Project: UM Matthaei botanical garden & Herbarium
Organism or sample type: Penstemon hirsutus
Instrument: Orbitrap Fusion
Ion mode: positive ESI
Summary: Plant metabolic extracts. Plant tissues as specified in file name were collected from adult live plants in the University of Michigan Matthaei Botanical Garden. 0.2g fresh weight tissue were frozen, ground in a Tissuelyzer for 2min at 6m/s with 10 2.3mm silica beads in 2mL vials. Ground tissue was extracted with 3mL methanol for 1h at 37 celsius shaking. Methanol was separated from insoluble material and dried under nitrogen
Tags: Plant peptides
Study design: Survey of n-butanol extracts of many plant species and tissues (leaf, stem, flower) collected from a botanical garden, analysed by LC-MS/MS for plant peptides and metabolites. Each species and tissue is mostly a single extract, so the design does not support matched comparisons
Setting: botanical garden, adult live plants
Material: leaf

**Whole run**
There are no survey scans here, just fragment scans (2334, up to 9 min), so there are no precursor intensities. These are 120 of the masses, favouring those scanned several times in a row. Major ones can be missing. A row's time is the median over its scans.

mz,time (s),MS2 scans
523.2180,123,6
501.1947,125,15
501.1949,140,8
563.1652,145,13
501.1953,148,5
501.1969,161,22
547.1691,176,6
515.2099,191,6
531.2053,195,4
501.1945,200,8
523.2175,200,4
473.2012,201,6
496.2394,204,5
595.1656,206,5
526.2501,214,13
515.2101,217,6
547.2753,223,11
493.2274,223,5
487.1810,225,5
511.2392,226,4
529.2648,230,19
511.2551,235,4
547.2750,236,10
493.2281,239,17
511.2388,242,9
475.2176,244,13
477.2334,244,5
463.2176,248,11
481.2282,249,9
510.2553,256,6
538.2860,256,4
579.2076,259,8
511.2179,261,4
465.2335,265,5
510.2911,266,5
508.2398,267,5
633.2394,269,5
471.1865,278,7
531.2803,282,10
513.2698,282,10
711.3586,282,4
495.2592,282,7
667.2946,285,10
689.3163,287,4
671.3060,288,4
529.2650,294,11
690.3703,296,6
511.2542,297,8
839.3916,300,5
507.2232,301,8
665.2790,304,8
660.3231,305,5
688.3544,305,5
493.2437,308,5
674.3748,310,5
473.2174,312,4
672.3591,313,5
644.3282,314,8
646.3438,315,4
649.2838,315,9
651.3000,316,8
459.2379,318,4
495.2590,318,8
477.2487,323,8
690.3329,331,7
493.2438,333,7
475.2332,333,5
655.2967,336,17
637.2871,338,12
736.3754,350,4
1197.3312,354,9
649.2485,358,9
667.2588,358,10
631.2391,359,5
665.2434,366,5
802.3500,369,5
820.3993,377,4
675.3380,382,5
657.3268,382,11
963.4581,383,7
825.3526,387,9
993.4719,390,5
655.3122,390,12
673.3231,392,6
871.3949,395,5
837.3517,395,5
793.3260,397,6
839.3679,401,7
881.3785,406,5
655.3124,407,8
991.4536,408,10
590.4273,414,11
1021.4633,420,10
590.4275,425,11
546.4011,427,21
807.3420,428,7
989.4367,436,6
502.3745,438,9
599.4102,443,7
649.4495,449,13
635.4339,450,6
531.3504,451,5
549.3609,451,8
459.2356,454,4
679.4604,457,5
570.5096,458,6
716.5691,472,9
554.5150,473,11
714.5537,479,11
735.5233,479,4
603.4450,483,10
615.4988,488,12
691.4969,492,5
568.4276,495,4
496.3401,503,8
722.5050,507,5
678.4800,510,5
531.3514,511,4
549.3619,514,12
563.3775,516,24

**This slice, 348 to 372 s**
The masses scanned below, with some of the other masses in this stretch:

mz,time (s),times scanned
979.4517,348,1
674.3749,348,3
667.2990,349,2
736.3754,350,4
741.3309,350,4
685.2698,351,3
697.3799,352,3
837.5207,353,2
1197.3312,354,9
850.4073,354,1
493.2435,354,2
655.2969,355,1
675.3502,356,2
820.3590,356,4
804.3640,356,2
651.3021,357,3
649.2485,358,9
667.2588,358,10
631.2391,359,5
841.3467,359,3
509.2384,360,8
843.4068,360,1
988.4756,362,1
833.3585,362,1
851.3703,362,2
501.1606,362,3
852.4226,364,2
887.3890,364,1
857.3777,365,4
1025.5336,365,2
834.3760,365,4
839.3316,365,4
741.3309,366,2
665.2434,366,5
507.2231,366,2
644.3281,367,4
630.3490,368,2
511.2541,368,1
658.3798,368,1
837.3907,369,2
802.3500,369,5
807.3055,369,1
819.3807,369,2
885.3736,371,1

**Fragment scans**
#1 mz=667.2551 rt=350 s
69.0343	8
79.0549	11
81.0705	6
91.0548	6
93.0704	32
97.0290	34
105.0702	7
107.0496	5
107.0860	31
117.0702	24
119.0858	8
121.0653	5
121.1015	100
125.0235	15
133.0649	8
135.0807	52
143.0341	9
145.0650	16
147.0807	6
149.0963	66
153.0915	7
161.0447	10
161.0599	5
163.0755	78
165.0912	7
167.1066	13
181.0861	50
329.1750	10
Likely formula C32H42O15 ([M+H]+, ion C32H43O15+).
Annotated peaks:
  69.0343 C4H5O+
  79.0549 C6H7+
  81.0705 C6H9+
  91.0548 C7H7+
  93.0704 C7H9+
  97.0290 C5H5O2+
  105.0702 C8H9+
  107.0496 C7H7O+
  107.0860 C8H11+
  117.0702 C9H9+
  119.0858 C9H11+
  121.0653 C8H9O+
  125.0235 C6H5O3+
  133.0649 C9H9O+
  143.0341 C6H7O4+
  145.0650 C10H9O+
  153.0915 C9H13O2+
  161.0447 C6H9O5+
  161.0599 C10H9O2+
  181.0861 C10H13O3+
  329.1750 C20H25O4+

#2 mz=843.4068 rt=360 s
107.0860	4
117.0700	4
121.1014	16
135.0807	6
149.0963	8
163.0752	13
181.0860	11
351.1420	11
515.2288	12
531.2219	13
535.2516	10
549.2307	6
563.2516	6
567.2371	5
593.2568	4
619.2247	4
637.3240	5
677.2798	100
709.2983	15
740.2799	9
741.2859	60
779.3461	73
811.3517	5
No annotation.

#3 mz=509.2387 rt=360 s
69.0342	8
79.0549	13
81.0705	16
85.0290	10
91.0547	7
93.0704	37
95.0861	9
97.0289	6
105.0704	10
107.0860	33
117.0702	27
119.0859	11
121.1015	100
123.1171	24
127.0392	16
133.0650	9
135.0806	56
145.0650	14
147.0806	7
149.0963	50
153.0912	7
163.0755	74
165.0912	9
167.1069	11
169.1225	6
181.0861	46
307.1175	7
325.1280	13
Ion formula C26H37O10+; adduct and structure open.
Annotated peaks:
  69.0342 C4H5O+
  79.0549 C6H7+
  81.0705 C6H9+
  85.0290 C4H5O2+
  91.0547 C7H7+
  93.0704 C7H9+
  95.0861 C7H11+
  97.0289 C5H5O2+
  105.0704 C8H9+
  107.0860 C8H11+
  117.0702 C9H9+
  119.0859 C9H11+
  123.1171 C9H15+
  127.0392 C6H7O3+
  133.0650 C9H9O+
  145.0650 C10H9O+
  153.0912 C9H13O2+
  169.1225 C10H17O2+
  181.0861 C10H13O3+
  307.1175 C16H19O6+
  325.1280 C16H21O7+

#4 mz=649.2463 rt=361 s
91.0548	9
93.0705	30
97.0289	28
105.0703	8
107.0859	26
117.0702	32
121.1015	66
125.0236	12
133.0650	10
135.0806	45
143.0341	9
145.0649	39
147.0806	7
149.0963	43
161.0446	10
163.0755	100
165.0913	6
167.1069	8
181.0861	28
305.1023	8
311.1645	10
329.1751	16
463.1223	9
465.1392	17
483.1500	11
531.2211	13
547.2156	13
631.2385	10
Comes out with scan 1, and together they fit one molecule, C32H42O15, as [M+H]+ there and [M+H-H2O]+ here. That would make the ion C32H41O14+.
Annotated peaks:
  91.0548 C7H7+
  93.0705 C7H9+
  97.0289 C5H5O2+
  105.0703 C8H9+
  107.0859 C8H11+
  117.0702 C9H9+
  125.0236 C6H5O3+
  133.0650 C9H9O+
  143.0341 C6H7O4+
  145.0649 C10H9O+
  161.0446 C6H9O5+
  181.0861 C10H13O3+
  305.1023 C16H17O6+
  311.1645 C20H23O3+
  329.1751 C20H25O4+
  463.1223 C22H23O11+
  465.1392 C22H25O11+
  483.1500 C22H27O12+
  531.2211 C28H35O10+
  547.2156 C28H35O11+
  631.2385 C32H39O13+ (loss of H2O)

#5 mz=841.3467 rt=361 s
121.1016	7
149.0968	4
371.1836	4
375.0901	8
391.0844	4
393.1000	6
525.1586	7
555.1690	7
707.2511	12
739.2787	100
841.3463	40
Best ion formula, uncertain: C38H58NaO19+. Another ion of the same compound would help confirm this.
Annotated peaks:
  371.1836 C20H28NaO5+
  375.0901 C13H20NaO11+
  391.0844 C13H20NaO12+
  393.1000 C13H22NaO12+
  707.2511 C32H44NaO16+
  841.3463 C38H58NaO19+ precursor

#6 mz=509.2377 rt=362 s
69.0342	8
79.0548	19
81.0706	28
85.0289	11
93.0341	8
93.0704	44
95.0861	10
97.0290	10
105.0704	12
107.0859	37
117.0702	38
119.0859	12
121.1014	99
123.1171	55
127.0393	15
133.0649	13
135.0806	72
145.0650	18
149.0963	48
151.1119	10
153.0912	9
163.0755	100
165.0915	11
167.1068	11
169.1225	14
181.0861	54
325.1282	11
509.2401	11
Ion formula C26H37O10+; adduct and structure open.
Annotated peaks:
  69.0342 C4H5O+
  79.0548 C6H7+
  81.0706 C6H9+
  85.0289 C4H5O2+
  93.0341 C6H5O+
  93.0704 C7H9+
  95.0861 C7H11+
  97.0290 C5H5O2+
  105.0704 C8H9+
  107.0859 C8H11+
  117.0702 C9H9+
  119.0859 C9H11+
  123.1171 C9H15+
  127.0393 C6H7O3+
  133.0649 C9H9O+
  145.0650 C10H9O+
  151.1119 C10H15O+
  153.0912 C9H13O2+
  169.1225 C10H17O2+
  181.0861 C10H13O3+
  325.1282 C16H21O7+
  509.2401 C26H37O10+ precursor

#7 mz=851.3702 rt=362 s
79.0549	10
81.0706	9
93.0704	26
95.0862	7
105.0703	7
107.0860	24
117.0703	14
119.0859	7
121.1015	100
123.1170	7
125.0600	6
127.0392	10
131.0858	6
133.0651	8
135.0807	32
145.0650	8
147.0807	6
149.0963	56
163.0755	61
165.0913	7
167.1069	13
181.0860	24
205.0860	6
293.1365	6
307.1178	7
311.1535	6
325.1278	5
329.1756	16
By mass alone: 131.0858 C10H11+, 127.0392 C6H7O3+, 125.0600 C7H9O2+, 123.1170 C9H15+, 119.0859 C9H11+, 117.0703 C9H9+, 107.0860 C8H11+, 105.0703 C8H9+, 95.0862 C7H11+, 93.0704 C7H9+, 81.0706 C6H9+, 79.0549 C6H7+.

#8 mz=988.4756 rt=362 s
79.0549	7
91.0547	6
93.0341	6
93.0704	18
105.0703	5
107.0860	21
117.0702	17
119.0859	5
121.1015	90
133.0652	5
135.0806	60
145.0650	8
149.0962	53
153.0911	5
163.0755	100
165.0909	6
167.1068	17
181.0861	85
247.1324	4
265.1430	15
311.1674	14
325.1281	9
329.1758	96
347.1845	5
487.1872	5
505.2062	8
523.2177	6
By mass alone: 119.0859 C9H11+, 117.0702 C9H9+, 107.0860 C8H11+, 105.0703 C8H9+, 93.0704 C7H9+, 93.0341 C6H5O+, 91.0547 C7H7+, 79.0549 C6H7+.

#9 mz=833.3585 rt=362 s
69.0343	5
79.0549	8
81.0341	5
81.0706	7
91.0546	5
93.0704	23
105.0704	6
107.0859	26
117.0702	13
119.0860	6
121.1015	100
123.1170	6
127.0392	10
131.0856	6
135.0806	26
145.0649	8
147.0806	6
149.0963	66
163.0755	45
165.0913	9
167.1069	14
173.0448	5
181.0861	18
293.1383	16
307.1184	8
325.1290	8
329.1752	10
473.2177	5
By mass alone: 131.0856 C10H11+, 127.0392 C6H7O3+, 123.1170 C9H15+, 119.0860 C9H11+, 117.0702 C9H9+, 107.0859 C8H11+, 105.0704 C8H9+, 93.0704 C7H9+, 81.0706 C6H9+, 79.0549 C6H7+, 69.0343 C4H5O+.

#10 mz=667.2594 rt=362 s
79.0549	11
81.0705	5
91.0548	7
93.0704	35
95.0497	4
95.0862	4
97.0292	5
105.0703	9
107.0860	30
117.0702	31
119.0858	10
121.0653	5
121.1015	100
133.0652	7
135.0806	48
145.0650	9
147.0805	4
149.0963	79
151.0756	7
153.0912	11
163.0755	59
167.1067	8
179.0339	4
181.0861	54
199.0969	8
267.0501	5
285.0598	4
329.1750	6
Ion formula C32H43O15+; adduct and structure open.
Annotated peaks:
  79.0549 C6H7+
  81.0705 C6H9+
  91.0548 C7H7+
  93.0704 C7H9+
  95.0497 C6H7O+
  95.0862 C7H11+
  97.0292 C5H5O2+
  105.0703 C8H9+
  107.0860 C8H11+
  117.0702 C9H9+
  119.0858 C9H11+
  121.0653 C8H9O+
  133.0652 C9H9O+
  145.0650 C10H9O+
  151.0756 C9H11O2+
  153.0912 C9H13O2+
  179.0339 C9H7O4+
  181.0861 C10H13O3+
  199.0969 C10H15O4+
  267.0501 C12H11O7+
  285.0598 C12H13O8+
  329.1750 C20H25O4+

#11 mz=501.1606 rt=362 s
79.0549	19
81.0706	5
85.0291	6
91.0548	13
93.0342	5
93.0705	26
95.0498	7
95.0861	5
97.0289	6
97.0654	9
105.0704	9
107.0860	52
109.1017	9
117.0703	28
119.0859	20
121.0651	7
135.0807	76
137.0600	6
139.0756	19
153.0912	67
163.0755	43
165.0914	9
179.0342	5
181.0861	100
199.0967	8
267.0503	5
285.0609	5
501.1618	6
Ion formula C22H29O13+; adduct and structure open.
Annotated peaks:
  79.0549 C6H7+
  81.0706 C6H9+
  85.0291 C4H5O2+
  91.0548 C7H7+
  93.0342 C6H5O+
  93.0705 C7H9+
  95.0498 C6H7O+
  95.0861 C7H11+
  97.0289 C5H5O2+
  97.0654 C6H9O+
  105.0704 C8H9+
  107.0860 C8H11+
  109.1017 C8H13+
  117.0703 C9H9+
  119.0859 C9H11+
  121.0651 C8H9O+
  137.0600 C8H9O2+
  139.0756 C8H11O2+
  153.0912 C9H13O2+
  179.0342 C9H7O4+
  181.0861 C10H13O3+
  199.0967 C10H15O4+
  267.0503 C12H11O7+
  285.0609 C12H13O8+
  501.1618 C22H29O13+ precursor

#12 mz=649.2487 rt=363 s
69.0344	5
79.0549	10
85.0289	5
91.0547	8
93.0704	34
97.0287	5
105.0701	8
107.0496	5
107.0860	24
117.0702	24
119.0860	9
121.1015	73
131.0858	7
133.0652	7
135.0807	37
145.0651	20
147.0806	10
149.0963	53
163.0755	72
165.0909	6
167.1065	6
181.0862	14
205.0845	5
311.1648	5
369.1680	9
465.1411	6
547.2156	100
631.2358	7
This mass peaks at the same time as that of scan 1, and the two masses fit one molecule, C32H42O15, as [M+H]+ there and [M+H-H2O]+ here. So this ion is probably C32H41O14+.
Annotated peaks:
  69.0344 C4H5O+
  79.0549 C6H7+
  85.0289 C4H5O2+
  91.0547 C7H7+
  93.0704 C7H9+
  97.0287 C5H5O2+
  105.0701 C8H9+
  107.0496 C7H7O+
  107.0860 C8H11+
  117.0702 C9H9+
  119.0860 C9H11+
  131.0858 C10H11+
  133.0652 C9H9O+
  145.0651 C10H9O+
  181.0862 C10H13O3+
  311.1648 C20H23O3+
  465.1411 C22H25O11+
  547.2156 C28H35O11+

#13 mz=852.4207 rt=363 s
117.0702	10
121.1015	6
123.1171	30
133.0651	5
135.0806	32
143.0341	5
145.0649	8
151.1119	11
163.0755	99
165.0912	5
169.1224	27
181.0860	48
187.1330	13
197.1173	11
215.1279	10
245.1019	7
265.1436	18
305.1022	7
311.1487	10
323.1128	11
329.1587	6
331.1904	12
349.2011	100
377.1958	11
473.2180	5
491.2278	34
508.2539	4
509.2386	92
Best ion formula, uncertain: C39H66NO19+. This scan alone may not settle the call.
Annotated peaks:
  117.0702 C9H9+
  123.1171 C9H15+
  133.0651 C9H9O+
  143.0341 C6H7O4+
  145.0649 C10H9O+
  151.1119 C10H15O+
  169.1224 C10H17O2+
  181.0860 C10H13O3+
  187.1330 C10H19O3+
  197.1173 C11H17O3+
  215.1279 C11H19O4+
  245.1019 C11H17O6+
  265.1436 C15H21O4+
  305.1022 C16H17O6+
  311.1487 C16H23O6+
  323.1128 C16H19O7+
  329.1587 C16H25O7+
  331.1904 C20H27O4+
  349.2011 C20H29O5+
  377.1958 C21H29O6+
  508.2539 C26H38NO9+
  509.2386 C26H37O10+

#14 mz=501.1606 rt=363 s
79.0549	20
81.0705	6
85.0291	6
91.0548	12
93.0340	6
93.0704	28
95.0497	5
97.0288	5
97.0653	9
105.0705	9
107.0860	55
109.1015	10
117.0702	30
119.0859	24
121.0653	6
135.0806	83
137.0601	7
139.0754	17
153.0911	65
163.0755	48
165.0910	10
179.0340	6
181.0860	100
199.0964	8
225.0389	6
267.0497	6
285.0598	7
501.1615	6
Ion formula C22H29O13+; adduct and structure open.
Annotated peaks:
  79.0549 C6H7+
  81.0705 C6H9+
  85.0291 C4H5O2+
  91.0548 C7H7+
  93.0340 C6H5O+
  93.0704 C7H9+
  95.0497 C6H7O+
  97.0288 C5H5O2+
  97.0653 C6H9O+
  105.0705 C8H9+
  107.0860 C8H11+
  109.1015 C8H13+
  117.0702 C9H9+
  119.0859 C9H11+
  121.0653 C8H9O+
  137.0601 C8H9O2+
  139.0754 C8H11O2+
  153.0911 C9H13O2+
  179.0340 C9H7O4+
  181.0860 C10H13O3+
  199.0964 C10H15O4+
  225.0389 C10H9O6+
  267.0497 C12H11O7+
  285.0598 C12H13O8+
  501.1615 C22H29O13+ precursor

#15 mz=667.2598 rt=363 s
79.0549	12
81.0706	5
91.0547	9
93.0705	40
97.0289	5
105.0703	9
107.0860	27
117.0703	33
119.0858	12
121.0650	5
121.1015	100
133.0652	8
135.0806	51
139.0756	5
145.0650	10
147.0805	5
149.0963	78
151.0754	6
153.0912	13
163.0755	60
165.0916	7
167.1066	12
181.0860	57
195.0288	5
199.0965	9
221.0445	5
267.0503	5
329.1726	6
Ion formula C32H43O15+; adduct and structure open.
Annotated peaks:
  79.0549 C6H7+
  81.0706 C6H9+
  91.0547 C7H7+
  93.0705 C7H9+
  97.0289 C5H5O2+
  105.0703 C8H9+
  107.0860 C8H11+
  117.0703 C9H9+
  119.0858 C9H11+
  121.0650 C8H9O+
  133.0652 C9H9O+
  139.0756 C8H11O2+
  145.0650 C10H9O+
  151.0754 C9H11O2+
  153.0912 C9H13O2+
  181.0860 C10H13O3+
  195.0288 C9H7O5+
  199.0965 C10H15O4+
  221.0445 C11H9O5+
  267.0503 C12H11O7+

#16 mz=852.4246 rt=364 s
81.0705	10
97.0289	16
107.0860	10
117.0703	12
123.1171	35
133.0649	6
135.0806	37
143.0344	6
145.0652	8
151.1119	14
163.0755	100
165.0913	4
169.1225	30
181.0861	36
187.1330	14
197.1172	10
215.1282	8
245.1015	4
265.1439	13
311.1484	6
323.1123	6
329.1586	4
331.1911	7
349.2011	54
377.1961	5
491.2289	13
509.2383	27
Best ion formula, uncertain: C39H66NO19+. This scan alone may not settle the call.
Annotated peaks:
  81.0705 C6H9+
  97.0289 C5H5O2+
  107.0860 C8H11+
  117.0703 C9H9+
  123.1171 C9H15+
  133.0649 C9H9O+
  143.0344 C6H7O4+
  145.0652 C10H9O+
  151.1119 C10H15O+
  169.1225 C10H17O2+
  181.0861 C10H13O3+
  187.1330 C10H19O3+
  197.1172 C11H17O3+
  215.1282 C11H19O4+
  245.1015 C11H17O6+
  265.1439 C15H21O4+
  311.1484 C16H23O6+
  323.1123 C16H19O7+
  329.1586 C16H25O7+
  331.1911 C20H27O4+
  349.2011 C20H29O5+
  377.1961 C21H29O6+
  509.2383 C26H37O10+

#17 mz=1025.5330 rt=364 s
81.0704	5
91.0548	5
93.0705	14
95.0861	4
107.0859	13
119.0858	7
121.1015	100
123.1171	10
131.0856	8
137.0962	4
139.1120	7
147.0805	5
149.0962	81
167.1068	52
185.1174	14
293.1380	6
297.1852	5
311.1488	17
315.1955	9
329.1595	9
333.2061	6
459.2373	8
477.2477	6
Best ion formula, uncertain: C50H82NaO20+. Another ion of the same compound would help confirm this.
Annotated peaks:
  81.0704 C6H9+
  91.0548 C7H7+
  93.0705 C7H9+
  95.0861 C7H11+
  107.0859 C8H11+
  119.0858 C9H11+
  123.1171 C9H15+
  131.0856 C10H11+
  137.0962 C9H13O+
  139.1120 C9H15O+
  185.1174 C10H17O3+
  293.1380 C16H21O5+
  297.1852 C20H25O2+
  311.1488 C16H23O6+
  315.1955 C20H27O3+
  329.1595 C16H25O7+
  333.2061 C20H29O4+

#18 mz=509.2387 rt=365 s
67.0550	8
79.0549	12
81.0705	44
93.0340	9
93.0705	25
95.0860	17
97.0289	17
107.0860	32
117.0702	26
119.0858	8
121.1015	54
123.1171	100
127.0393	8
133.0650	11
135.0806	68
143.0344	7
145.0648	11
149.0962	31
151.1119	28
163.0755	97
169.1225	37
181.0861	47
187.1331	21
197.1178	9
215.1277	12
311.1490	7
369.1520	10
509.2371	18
Ion formula C26H37O10+; adduct and structure open.
Annotated peaks:
  67.0550 C5H7+
  79.0549 C6H7+
  81.0705 C6H9+
  93.0340 C6H5O+
  93.0705 C7H9+
  95.0860 C7H11+
  97.0289 C5H5O2+
  107.0860 C8H11+
  117.0702 C9H9+
  119.0858 C9H11+
  123.1171 C9H15+
  127.0393 C6H7O3+
  133.0650 C9H9O+
  143.0344 C6H7O4+
  145.0648 C10H9O+
  151.1119 C10H15O+
  169.1225 C10H17O2+
  181.0861 C10H13O3+
  187.1331 C10H19O3+
  197.1178 C11H17O3+
  215.1277 C11H19O4+
  311.1490 C16H23O6+
  509.2371 C26H37O10+ precursor

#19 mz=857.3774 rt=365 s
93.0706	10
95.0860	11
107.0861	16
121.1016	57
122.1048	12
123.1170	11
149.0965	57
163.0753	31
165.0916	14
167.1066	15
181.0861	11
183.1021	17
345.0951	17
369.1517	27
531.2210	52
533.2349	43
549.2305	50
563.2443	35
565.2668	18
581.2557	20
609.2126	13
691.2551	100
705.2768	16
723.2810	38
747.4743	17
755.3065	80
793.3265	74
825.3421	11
By mass alone: 123.1170 C9H15+, 107.0861 C8H11+, 95.0860 C7H11+, 93.0706 C7H9+.

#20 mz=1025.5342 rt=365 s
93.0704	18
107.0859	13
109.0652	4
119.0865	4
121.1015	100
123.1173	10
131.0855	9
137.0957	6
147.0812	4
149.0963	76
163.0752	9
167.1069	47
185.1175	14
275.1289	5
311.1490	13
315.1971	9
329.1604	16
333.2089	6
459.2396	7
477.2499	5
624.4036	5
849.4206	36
Best ion formula, uncertain: C50H82NaO20+. Another ion of the same compound would help confirm this.
Annotated peaks:
  93.0704 C7H9+
  107.0859 C8H11+
  109.0652 C7H9O+
  119.0865 C9H11+
  123.1173 C9H15+
  131.0855 C10H11+
  137.0957 C9H13O+
  185.1175 C10H17O3+
  275.1289 C16H19O4+
  311.1490 C16H23O6+
  315.1971 C20H27O3+
  329.1604 C16H25O7+
  459.2396 C26H35O7+
  477.2499 C26H37O8+

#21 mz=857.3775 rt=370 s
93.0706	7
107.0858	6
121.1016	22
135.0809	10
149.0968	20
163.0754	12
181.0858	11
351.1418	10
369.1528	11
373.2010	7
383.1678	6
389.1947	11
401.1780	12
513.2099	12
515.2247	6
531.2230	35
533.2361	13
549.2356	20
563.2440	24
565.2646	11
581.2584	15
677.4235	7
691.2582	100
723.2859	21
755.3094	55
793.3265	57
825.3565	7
By mass alone: 107.0858 C8H11+, 93.0706 C7H9+.

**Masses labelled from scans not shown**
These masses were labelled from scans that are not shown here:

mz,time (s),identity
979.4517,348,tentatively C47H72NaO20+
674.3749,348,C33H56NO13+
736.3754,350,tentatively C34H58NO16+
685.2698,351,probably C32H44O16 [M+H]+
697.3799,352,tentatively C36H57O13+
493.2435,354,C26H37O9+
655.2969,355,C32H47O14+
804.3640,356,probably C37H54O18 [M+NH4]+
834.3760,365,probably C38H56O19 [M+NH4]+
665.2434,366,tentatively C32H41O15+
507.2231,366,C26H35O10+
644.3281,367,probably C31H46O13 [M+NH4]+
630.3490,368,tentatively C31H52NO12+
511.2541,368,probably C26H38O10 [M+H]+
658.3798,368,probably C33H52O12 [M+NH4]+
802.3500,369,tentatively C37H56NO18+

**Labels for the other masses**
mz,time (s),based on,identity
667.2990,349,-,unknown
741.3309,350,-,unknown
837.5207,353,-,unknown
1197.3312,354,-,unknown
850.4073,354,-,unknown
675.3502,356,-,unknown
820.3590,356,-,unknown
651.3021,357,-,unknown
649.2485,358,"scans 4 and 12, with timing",probably [M+H-H2O]+ of the molecule that gives 667.2588 (C32H42O15)
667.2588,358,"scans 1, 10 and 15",probably C32H42O15 [M+H]+
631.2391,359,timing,probably [M+H-2H2O]+ of the molecule that gives 667.2588 (C32H42O15)
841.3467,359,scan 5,tentatively C38H58NaO19+
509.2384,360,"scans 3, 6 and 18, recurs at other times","C26H37O10+ (perhaps background, or a peak's tail)"
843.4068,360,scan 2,unknown
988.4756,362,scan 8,unknown
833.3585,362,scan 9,unknown
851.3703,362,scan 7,unknown
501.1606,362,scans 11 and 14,C22H29O13+
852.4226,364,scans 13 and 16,tentatively C39H66NO19+
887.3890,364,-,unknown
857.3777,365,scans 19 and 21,unknown
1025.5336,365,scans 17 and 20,tentatively C50H82NaO20+
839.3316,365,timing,probably [M+Na]+ of the molecule that gives 834.3760 (C38H56O19)
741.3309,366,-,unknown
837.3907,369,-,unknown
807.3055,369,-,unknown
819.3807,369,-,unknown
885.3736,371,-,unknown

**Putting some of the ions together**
- At 358 s, 3 masses probably come from one molecule, C32H42O15: 667.2588 [M+H]+, 649.2485 [M+H-H2O]+ and 631.2391 [M+H-2H2O]+.
- At 365 s, 2 masses probably come from one molecule, C38H56O19: 834.3760 [M+NH4]+ and 839.3316 [M+Na]+.